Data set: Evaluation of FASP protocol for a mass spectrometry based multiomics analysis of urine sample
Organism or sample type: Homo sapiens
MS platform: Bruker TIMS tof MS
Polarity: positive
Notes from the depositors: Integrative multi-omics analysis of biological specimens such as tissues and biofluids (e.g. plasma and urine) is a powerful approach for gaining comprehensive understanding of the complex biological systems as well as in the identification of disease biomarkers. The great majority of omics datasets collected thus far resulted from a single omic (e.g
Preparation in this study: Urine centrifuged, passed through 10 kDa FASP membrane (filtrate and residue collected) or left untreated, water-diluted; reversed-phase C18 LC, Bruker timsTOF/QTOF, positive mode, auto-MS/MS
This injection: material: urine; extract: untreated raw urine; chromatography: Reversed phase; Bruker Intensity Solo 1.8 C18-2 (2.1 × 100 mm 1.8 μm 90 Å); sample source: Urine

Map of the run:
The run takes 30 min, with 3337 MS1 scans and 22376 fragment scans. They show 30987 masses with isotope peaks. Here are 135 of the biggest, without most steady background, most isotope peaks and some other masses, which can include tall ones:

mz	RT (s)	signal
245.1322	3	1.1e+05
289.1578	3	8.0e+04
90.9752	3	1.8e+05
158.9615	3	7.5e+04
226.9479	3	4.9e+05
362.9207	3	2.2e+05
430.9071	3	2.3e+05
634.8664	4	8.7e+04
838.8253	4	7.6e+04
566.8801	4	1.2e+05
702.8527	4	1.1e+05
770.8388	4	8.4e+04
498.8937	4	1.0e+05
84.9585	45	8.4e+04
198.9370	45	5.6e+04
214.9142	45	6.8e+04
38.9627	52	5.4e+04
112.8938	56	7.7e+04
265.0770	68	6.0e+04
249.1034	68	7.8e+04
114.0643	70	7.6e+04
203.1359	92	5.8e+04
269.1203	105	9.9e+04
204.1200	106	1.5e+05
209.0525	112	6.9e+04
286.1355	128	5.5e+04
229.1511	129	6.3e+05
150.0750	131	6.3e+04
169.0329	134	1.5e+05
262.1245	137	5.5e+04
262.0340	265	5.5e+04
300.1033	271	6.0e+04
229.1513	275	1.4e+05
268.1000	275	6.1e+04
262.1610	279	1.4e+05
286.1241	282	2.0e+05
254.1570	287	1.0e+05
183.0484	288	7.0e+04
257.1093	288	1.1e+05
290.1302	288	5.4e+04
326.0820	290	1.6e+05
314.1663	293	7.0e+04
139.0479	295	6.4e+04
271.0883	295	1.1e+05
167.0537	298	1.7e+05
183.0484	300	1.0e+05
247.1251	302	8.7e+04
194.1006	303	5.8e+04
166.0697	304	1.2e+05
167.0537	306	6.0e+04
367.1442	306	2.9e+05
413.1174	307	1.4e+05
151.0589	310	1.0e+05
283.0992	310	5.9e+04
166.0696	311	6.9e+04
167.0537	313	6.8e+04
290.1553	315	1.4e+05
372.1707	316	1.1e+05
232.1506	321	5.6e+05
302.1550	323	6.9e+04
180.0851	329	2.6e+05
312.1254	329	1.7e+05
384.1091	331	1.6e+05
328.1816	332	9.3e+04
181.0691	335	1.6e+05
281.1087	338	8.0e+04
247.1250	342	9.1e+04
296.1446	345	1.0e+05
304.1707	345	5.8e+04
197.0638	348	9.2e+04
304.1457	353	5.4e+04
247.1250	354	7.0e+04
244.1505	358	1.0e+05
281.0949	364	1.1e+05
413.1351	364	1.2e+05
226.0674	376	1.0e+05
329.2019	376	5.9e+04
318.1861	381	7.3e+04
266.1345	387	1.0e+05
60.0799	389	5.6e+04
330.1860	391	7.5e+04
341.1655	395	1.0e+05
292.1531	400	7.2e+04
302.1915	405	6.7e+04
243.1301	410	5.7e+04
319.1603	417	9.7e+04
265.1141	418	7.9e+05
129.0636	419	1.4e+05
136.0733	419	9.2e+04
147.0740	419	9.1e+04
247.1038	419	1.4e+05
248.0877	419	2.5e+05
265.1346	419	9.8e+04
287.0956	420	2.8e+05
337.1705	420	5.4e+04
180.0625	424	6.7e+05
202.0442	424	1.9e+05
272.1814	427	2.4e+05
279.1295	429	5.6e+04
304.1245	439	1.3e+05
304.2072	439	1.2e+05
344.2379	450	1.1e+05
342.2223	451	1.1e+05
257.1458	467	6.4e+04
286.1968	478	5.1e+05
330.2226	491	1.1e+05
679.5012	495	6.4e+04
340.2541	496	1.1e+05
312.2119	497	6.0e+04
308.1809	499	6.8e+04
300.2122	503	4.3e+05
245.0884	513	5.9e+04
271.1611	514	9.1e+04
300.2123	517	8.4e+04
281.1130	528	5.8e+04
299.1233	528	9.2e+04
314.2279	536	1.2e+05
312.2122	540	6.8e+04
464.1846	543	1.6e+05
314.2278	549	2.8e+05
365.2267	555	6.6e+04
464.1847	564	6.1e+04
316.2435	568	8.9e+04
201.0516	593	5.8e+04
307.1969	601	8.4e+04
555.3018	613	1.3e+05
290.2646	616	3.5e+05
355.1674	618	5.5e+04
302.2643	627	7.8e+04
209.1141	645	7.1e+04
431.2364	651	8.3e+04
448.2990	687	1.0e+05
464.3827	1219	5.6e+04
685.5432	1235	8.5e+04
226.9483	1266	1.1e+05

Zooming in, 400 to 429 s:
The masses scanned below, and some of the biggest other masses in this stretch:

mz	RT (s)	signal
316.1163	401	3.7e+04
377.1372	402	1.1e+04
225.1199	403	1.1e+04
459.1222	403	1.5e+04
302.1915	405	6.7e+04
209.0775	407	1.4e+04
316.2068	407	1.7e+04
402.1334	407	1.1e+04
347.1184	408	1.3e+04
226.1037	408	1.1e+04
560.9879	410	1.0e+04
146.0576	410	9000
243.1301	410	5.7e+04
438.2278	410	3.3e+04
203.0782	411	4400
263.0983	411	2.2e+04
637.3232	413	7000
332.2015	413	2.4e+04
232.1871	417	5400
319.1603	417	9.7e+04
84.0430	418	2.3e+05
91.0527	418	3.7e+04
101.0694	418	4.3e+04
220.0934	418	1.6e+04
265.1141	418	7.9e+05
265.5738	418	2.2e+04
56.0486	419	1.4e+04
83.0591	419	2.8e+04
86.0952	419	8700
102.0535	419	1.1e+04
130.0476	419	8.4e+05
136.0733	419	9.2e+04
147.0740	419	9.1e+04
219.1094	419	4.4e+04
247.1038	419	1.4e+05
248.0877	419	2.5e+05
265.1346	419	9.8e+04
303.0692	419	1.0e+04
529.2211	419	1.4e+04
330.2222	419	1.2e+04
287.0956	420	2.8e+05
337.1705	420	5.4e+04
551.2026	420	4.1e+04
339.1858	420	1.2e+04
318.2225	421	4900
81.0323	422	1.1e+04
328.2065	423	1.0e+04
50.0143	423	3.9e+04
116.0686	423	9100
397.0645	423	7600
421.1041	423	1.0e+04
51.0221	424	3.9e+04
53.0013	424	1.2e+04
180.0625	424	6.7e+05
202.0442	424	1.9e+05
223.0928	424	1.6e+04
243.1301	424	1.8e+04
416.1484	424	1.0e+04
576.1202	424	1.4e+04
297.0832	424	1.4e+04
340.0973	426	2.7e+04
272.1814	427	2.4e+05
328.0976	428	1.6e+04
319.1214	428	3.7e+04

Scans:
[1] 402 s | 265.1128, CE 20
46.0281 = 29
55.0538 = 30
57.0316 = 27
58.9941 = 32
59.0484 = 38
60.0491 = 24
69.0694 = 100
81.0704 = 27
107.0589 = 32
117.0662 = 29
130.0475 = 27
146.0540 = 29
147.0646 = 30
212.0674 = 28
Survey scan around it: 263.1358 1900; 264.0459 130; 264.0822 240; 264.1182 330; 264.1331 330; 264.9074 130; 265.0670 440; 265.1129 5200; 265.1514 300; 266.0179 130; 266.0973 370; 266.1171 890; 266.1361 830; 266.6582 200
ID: Best ion formula, uncertain: C11H18N2NaO4+. Another ion of the same compound would help confirm this.
Peak formulas, by exact mass:
- 46.0281 CH4NO+
- 55.0538 C4H7+
- 57.0316 C3H5O+
- 59.0484 C3H7O+
- 69.0694 C5H9+
- 81.0704 C6H9+
- 147.0646 C6H11O4+

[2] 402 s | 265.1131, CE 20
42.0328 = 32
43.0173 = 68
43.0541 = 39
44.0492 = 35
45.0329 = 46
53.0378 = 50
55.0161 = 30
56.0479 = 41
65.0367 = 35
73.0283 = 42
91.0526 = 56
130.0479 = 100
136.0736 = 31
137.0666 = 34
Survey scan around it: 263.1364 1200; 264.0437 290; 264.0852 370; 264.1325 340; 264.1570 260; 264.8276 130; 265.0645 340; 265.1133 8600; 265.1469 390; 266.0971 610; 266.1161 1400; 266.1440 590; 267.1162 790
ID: Likely formula C11H18N2O4 ([M+Na]+, ion C11H18N2NaO4+). Likely class: Carboxylic acids and derivatives. Another ion of the same compound would help confirm this.
Peak formulas, by exact mass:
- 42.0328 C2H4N+
- 43.0173 C2H3O+
- 43.0541 C3H7+
- 44.0492 C2H6N+
- 45.0329 C2H5O+
- 56.0479 C3H6N+
- 73.0283 C3H5O2+
- 136.0736 C6H11NNaO+
- 137.0666 C5H10N2NaO+

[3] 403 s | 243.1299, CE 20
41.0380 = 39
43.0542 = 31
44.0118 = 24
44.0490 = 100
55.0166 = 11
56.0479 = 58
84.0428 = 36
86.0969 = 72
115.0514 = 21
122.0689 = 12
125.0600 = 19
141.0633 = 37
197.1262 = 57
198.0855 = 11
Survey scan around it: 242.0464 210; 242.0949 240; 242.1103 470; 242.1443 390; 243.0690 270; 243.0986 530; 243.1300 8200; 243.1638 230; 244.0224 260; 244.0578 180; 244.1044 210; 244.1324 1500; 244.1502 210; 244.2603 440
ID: Likely formula C11H18N2O4 ([M+H]+, ion C11H19N2O4+). Likely class: Carboxylic acids and derivatives. This scan alone may not settle the call.
Peak formulas, by exact mass:
- 41.0380 C3H5+
- 43.0542 C3H7+
- 44.0118 CH2NO+
- 44.0490 C2H6N+
- 55.0166 C3H3O+
- 56.0479 C3H6N+
- 84.0428 C4H6NO+
- 86.0969 C5H12N+
- 115.0514 C4H7N2O2+
- 125.0600 C7H9O2+
- 141.0633 C6H9N2O2+
- 197.1262 C10H17N2O2+

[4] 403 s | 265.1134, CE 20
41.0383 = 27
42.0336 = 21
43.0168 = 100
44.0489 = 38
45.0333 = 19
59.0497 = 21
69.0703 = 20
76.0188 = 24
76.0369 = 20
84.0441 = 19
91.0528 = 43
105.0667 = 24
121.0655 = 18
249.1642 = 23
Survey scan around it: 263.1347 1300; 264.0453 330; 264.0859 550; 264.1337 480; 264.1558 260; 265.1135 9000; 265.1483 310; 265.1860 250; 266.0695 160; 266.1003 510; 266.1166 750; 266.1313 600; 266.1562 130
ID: Likely formula C11H18N2O4 ([M+Na]+, ion C11H18N2NaO4+). Likely class: Carboxylic acids and derivatives. Another ion of the same compound would help confirm this.
Peak formulas, by exact mass:
- 41.0383 C3H5+
- 42.0336 C2H4N+
- 43.0168 C2H3O+
- 44.0489 C2H6N+
- 45.0333 C2H5O+
- 59.0497 C3H7O+
- 69.0703 C5H9+
- 84.0441 C4H6NO+
- 121.0655 C8H9O+

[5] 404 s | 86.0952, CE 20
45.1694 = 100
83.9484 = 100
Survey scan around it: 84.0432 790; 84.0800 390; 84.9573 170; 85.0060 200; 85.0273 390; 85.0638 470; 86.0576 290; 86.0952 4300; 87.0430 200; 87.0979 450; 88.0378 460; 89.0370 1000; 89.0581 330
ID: Composition C5H12N+; not identified further. This scan alone may not settle the call. Some main peaks are unassigned, so the spectrum may be mixed.

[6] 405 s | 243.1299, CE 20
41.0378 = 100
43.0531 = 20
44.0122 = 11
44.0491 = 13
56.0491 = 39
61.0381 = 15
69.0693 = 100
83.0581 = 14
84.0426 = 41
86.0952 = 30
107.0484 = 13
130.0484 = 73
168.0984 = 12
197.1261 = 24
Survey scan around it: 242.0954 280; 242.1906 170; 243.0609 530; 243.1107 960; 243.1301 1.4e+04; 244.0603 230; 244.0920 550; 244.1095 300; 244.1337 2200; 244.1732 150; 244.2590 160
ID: Likely formula C11H18N2O4 ([M+H]+, ion C11H19N2O4+). Likely class: Carboxylic acids and derivatives.
Peak formulas, by exact mass:
- 41.0378 C3H5+
- 43.0531 C3H7+
- 44.0122 CH2NO+
- 44.0491 C2H6N+
- 56.0491 C3H6N+
- 69.0693 C5H9+
- 83.0581 C4H7N2+
- 84.0426 C4H6NO+
- 86.0952 C5H12N+
- 107.0484 C7H7O+
- 130.0484 C5H8NO3+
- 197.1261 C10H17N2O2+

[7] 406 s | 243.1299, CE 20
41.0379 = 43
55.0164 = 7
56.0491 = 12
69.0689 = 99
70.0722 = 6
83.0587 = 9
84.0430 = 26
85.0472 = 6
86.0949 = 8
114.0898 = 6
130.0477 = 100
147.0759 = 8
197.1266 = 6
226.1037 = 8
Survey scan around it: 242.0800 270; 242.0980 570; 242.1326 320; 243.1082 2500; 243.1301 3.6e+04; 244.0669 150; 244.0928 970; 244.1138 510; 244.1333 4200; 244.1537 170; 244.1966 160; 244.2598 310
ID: Likely formula C11H18N2O4 ([M+H]+, ion C11H19N2O4+). Likely class: Carboxylic acids and derivatives.
Peak formulas, by exact mass:
- 41.0379 C3H5+
- 55.0164 C3H3O+
- 56.0491 C3H6N+
- 69.0689 C5H9+
- 83.0587 C4H7N2+
- 84.0430 C4H6NO+
- 86.0949 C5H12N+
- 114.0898 C6H12NO+
- 130.0477 C5H8NO3+
- 147.0759 C5H11N2O3+
- 197.1266 C10H17N2O2+
- 226.1037 C11H16NO4+

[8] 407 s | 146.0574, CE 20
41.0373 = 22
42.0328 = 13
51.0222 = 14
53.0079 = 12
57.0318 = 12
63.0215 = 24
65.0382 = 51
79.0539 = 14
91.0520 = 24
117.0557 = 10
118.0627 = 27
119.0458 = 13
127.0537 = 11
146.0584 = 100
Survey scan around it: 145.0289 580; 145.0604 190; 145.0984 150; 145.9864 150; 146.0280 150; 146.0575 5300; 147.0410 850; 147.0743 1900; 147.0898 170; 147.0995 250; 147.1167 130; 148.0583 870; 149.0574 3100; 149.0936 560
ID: Best ion formula, uncertain: C9H8NO+. This scan alone may not settle the call.
Peak formulas, by exact mass:
- 41.0373 C3H5+
- 42.0328 C2H4N+
- 51.0222 C4H3+
- 57.0318 C3H5O+
- 63.0215 C5H3+
- 65.0382 C5H5+
- 79.0539 C6H7+
- 91.0520 C7H7+
- 118.0627 C8H8N+
- 146.0584 C9H8NO+ (precursor)

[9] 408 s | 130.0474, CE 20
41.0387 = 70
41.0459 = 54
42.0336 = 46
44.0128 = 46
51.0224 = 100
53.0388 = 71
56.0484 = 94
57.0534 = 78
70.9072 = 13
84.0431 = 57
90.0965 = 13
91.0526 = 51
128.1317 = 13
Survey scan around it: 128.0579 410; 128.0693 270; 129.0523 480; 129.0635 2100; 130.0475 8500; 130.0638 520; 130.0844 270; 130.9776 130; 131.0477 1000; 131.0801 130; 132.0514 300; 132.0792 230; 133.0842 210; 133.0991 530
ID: Elutes with scan 2, which has this ion among its fragments, so it may be a piece formed before the scan. From this scan alone: Composition C5H8NO3+; not identified further. May be an in-source fragment.
Peak formulas, by exact mass:
- 41.0387 C3H5+
- 42.0336 C2H4N+
- 44.0128 CH2NO+
- 51.0224 C4H3+
- 53.0388 C4H5+
- 56.0484 C3H6N+
- 84.0431 C4H6NO+

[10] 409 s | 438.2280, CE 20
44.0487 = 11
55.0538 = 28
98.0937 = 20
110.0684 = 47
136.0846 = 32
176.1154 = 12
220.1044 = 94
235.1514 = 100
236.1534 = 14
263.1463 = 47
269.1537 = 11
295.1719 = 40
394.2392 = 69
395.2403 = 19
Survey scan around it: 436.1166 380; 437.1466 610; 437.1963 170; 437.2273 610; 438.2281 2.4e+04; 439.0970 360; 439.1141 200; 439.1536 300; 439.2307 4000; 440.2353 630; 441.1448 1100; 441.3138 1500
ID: Neutral losses: CO2 to 394.2392, C8H13NO5 to 235.1514. By mass alone: 55.0538 C4H7+, 44.0487 C2H6N+. No formula scored well. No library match.

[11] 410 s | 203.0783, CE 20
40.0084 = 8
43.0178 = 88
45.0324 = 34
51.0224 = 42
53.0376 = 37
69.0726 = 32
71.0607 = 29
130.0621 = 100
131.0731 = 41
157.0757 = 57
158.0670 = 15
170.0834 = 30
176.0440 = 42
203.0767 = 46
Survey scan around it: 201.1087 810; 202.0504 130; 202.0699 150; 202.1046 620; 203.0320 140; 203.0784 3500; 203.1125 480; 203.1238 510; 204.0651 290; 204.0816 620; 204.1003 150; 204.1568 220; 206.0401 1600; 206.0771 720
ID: Best ion formula, uncertain: C11H11N2O2+. Another ion of the same compound would help confirm this.
Peak formulas, by exact mass:
- 43.0178 C2H3O+
- 45.0324 C2H5O+
- 51.0224 C4H3+
- 53.0376 C4H5+
- 71.0607 C3H7N2+
- 157.0757 C10H9N2+

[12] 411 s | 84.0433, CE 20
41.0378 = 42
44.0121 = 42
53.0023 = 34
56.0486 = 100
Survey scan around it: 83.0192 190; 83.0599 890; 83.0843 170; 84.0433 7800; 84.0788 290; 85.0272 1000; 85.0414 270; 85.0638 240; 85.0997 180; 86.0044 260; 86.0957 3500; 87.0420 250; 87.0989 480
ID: Elutes with scan 4, which has this ion among its fragments, so it may be a piece broken off in the ion source. Going by this scan only: Composition C4H6NO+; not identified further. May be an in-source fragment.
Peak formulas, by exact mass:
- 41.0378 C3H5+
- 44.0121 CH2NO+
- 53.0023 C3HO+
- 56.0486 C3H6N+

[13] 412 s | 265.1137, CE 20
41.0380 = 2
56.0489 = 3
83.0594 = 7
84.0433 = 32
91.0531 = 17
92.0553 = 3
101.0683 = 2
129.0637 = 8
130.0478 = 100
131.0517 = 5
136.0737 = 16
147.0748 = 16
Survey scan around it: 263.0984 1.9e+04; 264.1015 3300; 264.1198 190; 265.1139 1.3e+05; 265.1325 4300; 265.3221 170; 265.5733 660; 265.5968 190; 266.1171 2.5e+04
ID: Best structure, with high confidence: Phenylacetylglutamine, NC(=O)CCC(NC(=O)Cc1ccccc1)C(=O)O (C13H16N2O4, [M+H]+). Likely class: Carboxylic acids and derivatives.
Peak formulas, by exact mass:
- 83.0594 C4H7N2+
- 84.0433 C4H6NO+
- 91.0531 C7H7+ benzyl/tropylium
- 129.0637 C5H9N2O2+
- 130.0478 C5H8NO3+
- 136.0737 C8H10NO+
- 147.0748 C5H11N2O3+
Chance of each structure for C13H16N2O4 [M+H]+:
- Phenylacetylglutamine, NC(=O)CCC(NC(=O)Cc1ccccc1)C(=O)O 0.91
- none of these 0.09

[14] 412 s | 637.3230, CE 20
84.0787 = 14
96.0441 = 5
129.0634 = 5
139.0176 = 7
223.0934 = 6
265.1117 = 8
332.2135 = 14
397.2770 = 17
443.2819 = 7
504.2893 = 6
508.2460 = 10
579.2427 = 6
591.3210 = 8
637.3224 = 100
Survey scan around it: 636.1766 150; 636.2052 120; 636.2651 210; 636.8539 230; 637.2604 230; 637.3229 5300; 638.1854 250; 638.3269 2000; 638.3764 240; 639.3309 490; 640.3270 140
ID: Neutral losses: CH2O2 to 591.3210. By mass alone: 84.0787 C5H10N+. Possible markers: 84.0787 (lysine or pipecolate immonium). No formula scored well. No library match.

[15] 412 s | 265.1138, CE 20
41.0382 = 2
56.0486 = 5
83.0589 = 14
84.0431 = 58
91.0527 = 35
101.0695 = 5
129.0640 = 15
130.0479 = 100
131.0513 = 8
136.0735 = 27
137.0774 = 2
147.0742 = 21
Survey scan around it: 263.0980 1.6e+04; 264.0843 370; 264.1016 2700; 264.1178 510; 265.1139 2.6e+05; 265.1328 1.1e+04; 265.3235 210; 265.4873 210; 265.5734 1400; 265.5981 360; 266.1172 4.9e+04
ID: Best structure, with high confidence: Phenylacetylglutamine, NC(=O)CCC(NC(=O)Cc1ccccc1)C(=O)O (C13H16N2O4, [M+H]+). Likely class: Carboxylic acids and derivatives.
Peak formulas, by exact mass:
- 56.0486 C3H6N+
- 83.0589 C4H7N2+
- 84.0431 C4H6NO+
- 91.0527 C7H7+ benzyl/tropylium
- 101.0695 C4H9N2O+
- 129.0640 C5H9N2O2+
- 130.0479 C5H8NO3+
- 136.0735 C8H10NO+
- 147.0742 C5H11N2O3+
Chance of each structure for C13H16N2O4 [M+H]+:
- Phenylacetylglutamine, NC(=O)CCC(NC(=O)Cc1ccccc1)C(=O)O 0.91
- none of these 0.09

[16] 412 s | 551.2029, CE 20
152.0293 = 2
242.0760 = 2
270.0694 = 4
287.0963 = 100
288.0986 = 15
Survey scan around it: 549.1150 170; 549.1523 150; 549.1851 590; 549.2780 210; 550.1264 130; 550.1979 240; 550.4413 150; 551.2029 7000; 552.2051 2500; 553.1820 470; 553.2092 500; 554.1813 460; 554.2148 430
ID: Appears at about the same time as scan 13, and the two masses fit one molecule, C13H16N2O4, as [M+H]+ there and [2M+Na]+ here. The ion is then C26H32N4NaO8+.

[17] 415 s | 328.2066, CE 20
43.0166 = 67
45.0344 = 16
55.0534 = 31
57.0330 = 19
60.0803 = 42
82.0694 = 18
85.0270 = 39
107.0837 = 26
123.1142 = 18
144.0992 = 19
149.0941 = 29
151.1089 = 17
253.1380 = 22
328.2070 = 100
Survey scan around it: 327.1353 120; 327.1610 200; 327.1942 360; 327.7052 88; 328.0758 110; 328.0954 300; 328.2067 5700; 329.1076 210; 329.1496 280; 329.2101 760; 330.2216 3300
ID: Best ion formula, uncertain: C17H30NO5+. This scan alone may not settle the call.
Peak formulas, by exact mass:
- 43.0166 C2H3O+
- 45.0344 C2H5O+
- 55.0534 C4H7+
- 57.0330 C3H5O+
- 60.0803 C3H10N+
- 85.0270 C4H5O2+
- 107.0837 C8H11+
- 149.0941 C10H13O+
- 328.2070 C17H30NO5+ (precursor)

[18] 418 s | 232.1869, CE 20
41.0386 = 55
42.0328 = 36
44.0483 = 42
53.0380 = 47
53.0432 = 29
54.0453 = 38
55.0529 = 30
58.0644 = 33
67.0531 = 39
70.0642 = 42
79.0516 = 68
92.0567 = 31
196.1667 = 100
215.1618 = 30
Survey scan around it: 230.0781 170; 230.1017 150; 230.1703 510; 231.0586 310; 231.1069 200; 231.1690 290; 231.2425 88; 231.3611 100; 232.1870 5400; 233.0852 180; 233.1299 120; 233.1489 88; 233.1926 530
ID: Composition C12H26NO3+; not identified further. This scan alone may not settle the call.
Peak formulas, by exact mass:
- 41.0386 C3H5+
- 42.0328 C2H4N+
- 44.0483 C2H6N+
- 53.0380 C4H5+
- 55.0529 C4H7+
- 58.0644 C3H8N+
- 67.0531 C5H7+
- 70.0642 C4H8N+
- 196.1667 C12H22NO+
- 215.1618 C12H23O3+

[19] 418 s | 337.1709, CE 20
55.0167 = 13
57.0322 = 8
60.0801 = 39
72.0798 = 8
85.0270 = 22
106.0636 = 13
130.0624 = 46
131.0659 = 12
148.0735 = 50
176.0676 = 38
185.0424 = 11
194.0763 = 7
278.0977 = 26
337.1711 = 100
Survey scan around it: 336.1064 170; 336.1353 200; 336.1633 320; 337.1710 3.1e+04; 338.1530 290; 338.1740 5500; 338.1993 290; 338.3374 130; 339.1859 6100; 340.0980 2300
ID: Best ion formula, uncertain: C17H25N2O5+.
Peak formulas, by exact mass:
- 55.0167 C3H3O+
- 57.0322 C3H5O+
- 60.0801 C3H10N+
- 72.0798 C4H10N+
- 85.0270 C4H5O2+
- 106.0636 C7H8N+
- 148.0735 C9H10NO+
- 185.0424 C8H9O5+
- 278.0977 C14H16NO5+
- 337.1711 C17H25N2O5+ (precursor)

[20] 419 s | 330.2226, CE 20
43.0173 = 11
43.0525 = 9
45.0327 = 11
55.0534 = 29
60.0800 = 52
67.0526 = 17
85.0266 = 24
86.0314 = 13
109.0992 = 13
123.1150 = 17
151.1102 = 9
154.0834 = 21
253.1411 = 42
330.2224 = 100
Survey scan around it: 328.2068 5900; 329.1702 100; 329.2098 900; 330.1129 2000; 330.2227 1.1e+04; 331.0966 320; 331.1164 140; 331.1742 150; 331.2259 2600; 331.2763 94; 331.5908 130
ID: Best ion formula, uncertain: C17H32NO5+. This scan alone may not settle the call.
Peak formulas, by exact mass:
- 43.0173 C2H3O+
- 43.0525 C3H7+
- 45.0327 C2H5O+
- 55.0534 C4H7+
- 60.0800 C3H10N+
- 67.0526 C5H7+
- 85.0266 C4H5O2+
- 109.0992 C8H13+
- 123.1150 C9H15+
- 151.1102 C10H15O+
- 253.1411 C14H21O4+
- 330.2224 C17H32NO5+ (precursor)

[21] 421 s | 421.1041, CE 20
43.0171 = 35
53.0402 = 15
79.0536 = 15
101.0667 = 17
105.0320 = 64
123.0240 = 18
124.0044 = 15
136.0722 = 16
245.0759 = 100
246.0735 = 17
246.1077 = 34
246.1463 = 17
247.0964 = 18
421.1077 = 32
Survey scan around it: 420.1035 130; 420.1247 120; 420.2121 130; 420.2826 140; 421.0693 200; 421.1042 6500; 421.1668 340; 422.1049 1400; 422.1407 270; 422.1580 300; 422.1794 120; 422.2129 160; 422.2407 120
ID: Likely formula C18H22O10 ([M+Na]+, ion C18H22NaO10+). Another ion of the same compound would help confirm this.
Peak formulas, by exact mass:
- 43.0171 C2H3O+
- 53.0402 C4H5+
- 79.0536 C6H7+
- 245.0759 C12H14NaO4+
- 247.0964 C14H15O4+
- 421.1077 C18H22NaO10+ (precursor)

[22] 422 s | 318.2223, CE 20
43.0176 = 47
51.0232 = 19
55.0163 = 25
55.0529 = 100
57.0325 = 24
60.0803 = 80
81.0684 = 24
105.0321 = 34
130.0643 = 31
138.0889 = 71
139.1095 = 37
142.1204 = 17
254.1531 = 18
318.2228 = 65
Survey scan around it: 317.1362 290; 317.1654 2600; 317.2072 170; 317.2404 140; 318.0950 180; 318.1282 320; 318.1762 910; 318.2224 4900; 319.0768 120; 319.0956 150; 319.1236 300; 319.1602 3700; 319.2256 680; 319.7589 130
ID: By mass alone: 60.0803 C3H10N+, 57.0325 C3H5O+, 55.0529 C4H7+, 55.0163 C3H3O+, 51.0232 C4H3+, 43.0176 C2H3O+. Candidate ion formulas, none certain: C16H32NO5+, score 0.34. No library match.

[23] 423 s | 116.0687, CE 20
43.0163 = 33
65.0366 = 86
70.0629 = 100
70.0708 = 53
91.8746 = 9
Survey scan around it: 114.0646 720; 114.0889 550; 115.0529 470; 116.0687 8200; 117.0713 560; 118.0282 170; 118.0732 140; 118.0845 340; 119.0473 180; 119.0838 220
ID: Composition C5H10NO2+; not identified further. This scan alone may not settle the call. Some main peaks are unassigned, so the spectrum may be mixed.

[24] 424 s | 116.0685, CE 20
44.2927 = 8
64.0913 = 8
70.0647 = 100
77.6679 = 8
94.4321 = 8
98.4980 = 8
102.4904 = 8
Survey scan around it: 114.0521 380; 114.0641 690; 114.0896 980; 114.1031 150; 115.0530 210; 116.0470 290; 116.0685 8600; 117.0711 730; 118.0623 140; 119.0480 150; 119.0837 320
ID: [M+H]+ of C5H9NO2, probably Proline, O=C(O)C1CCCN1. Likely class: Carboxylic acids and derivatives. This scan alone may not settle the call.
Peak formulas, by exact mass:
- 70.0647 C4H8N+ pyrrolinium (proline/pyrrolidine immonium)
Chance of each structure for C5H9NO2 [M+H]+:
- Proline, O=C(O)C1CCCN1 0.75
- none of these 0.25

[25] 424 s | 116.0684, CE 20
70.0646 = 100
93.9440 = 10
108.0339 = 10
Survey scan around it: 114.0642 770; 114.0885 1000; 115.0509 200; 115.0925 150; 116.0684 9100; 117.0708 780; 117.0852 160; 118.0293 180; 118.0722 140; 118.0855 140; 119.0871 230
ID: [M+H]+ of C5H9NO2, probably Proline, O=C(O)C1CCCN1. Likely class: Carboxylic acids and derivatives. This scan alone may not settle the call.
Peak formulas, by exact mass:
- 70.0646 C4H8N+ pyrrolinium (proline/pyrrolidine immonium)
Chance of each structure for C5H9NO2 [M+H]+:
- Proline, O=C(O)C1CCCN1 0.75
- none of these 0.25

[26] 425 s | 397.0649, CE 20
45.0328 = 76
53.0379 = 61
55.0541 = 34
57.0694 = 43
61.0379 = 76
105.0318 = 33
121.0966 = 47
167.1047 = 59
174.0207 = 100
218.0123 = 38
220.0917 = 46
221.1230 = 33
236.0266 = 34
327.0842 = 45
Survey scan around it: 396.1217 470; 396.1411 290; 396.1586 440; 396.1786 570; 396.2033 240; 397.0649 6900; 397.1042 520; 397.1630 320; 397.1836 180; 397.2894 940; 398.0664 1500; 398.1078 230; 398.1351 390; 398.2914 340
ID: By mass alone: 57.0694 C4H9+, 55.0541 C4H7+, 45.0328 C2H5O+. Candidate ion formulas, none certain: C11H19N4O8P2+, score 0.13. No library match.

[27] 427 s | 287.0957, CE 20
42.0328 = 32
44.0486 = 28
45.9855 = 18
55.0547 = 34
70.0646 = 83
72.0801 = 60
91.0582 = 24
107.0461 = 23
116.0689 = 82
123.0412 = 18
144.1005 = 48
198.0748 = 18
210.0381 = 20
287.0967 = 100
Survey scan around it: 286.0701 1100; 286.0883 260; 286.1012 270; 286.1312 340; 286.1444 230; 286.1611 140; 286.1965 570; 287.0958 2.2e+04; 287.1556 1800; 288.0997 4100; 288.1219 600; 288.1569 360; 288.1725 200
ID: This mass peaks at the same time as that of scan 13, and the two masses fit one molecule, C13H16N2O4, as [M+H]+ there and [M+Na]+ here. [M+Na]+ of C13H16N2O4, probably Phenylacetylglutamine, NC(=O)CCC(NC(=O)Cc1ccccc1)C(=O)O. Likely class: Carboxylic acids and derivatives. Another ion of the same compound would help confirm this.
Peak formulas, by exact mass:
- 42.0328 C2H4N+
- 44.0486 C2H6N+
- 55.0547 C4H7+
- 70.0646 C4H8N+
- 72.0801 C4H10N+
- 116.0689 C5H10NO2+
- 144.1005 C7H14NO2+
- 287.0967 C13H16N2NaO4+ (precursor)

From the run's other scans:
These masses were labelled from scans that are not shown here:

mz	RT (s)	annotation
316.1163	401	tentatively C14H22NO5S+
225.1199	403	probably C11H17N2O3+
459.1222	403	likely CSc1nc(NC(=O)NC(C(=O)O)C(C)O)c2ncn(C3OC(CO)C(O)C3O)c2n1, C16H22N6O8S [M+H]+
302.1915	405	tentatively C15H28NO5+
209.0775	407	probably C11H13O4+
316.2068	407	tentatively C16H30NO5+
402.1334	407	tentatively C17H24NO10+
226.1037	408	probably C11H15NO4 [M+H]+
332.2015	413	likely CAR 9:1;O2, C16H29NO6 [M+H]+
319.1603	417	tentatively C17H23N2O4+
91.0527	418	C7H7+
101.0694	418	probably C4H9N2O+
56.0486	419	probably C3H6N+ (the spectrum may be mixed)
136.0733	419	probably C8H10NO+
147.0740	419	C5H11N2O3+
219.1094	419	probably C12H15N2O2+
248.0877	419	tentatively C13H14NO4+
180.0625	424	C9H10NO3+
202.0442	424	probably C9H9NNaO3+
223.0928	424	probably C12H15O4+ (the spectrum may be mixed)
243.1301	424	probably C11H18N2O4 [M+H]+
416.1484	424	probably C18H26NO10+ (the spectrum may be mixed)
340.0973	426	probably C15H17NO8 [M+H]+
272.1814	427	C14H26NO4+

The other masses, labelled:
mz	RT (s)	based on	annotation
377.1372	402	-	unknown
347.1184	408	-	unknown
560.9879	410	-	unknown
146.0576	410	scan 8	tentatively C9H8NO+
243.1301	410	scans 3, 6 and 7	probably C11H18N2O4 [M+H]+
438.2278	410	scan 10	unknown
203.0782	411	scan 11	tentatively C11H11N2O2+
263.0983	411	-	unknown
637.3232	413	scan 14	unknown
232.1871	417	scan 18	probably C12H26NO3+
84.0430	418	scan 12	probably C4H6NO+
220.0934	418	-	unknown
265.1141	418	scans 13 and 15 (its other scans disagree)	Phenylacetylglutamine, C13H16N2O4 [M+H]+
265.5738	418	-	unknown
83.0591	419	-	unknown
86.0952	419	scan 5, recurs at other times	probably C5H12N+ (the spectrum may be mixed) (perhaps background, or a peak's tail)
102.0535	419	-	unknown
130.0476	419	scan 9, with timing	C5H8NO3+, probably an in-source fragment of the molecule that gives 265.1141 (Phenylacetylglutamine)
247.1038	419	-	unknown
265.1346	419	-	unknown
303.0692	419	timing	probably [M+K]+ of the molecule that gives 265.1141 (Phenylacetylglutamine)
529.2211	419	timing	probably [2M+H]+ of the molecule that gives 265.1141 (Phenylacetylglutamine)
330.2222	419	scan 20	tentatively C17H32NO5+
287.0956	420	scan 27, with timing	probably [M+Na]+ of the molecule that gives 265.1141 (Phenylacetylglutamine)
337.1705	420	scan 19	tentatively C17H25N2O5+
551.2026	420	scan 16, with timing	probably [2M+Na]+ of the molecule that gives 265.1141 (Phenylacetylglutamine)
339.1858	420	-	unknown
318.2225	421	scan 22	unknown
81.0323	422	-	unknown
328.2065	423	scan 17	tentatively C17H30NO5+
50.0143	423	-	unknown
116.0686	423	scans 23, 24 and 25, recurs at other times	likely Proline, C5H9NO2 [M+H]+ (perhaps background, or a peak's tail)
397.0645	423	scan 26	unknown
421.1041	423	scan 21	probably C18H22O10 [M+Na]+
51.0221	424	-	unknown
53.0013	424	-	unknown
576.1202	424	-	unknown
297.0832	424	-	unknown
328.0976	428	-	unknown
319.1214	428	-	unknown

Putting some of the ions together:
- At 418 s, 6 masses probably come from one molecule, Phenylacetylglutamine (C13H16N2O4): 265.1141 [M+H]+, 287.0956 [M+Na]+, 303.0692 [M+K]+, 529.2211 [2M+H]+, 551.2026 [2M+Na]+ and 130.0476 fragment.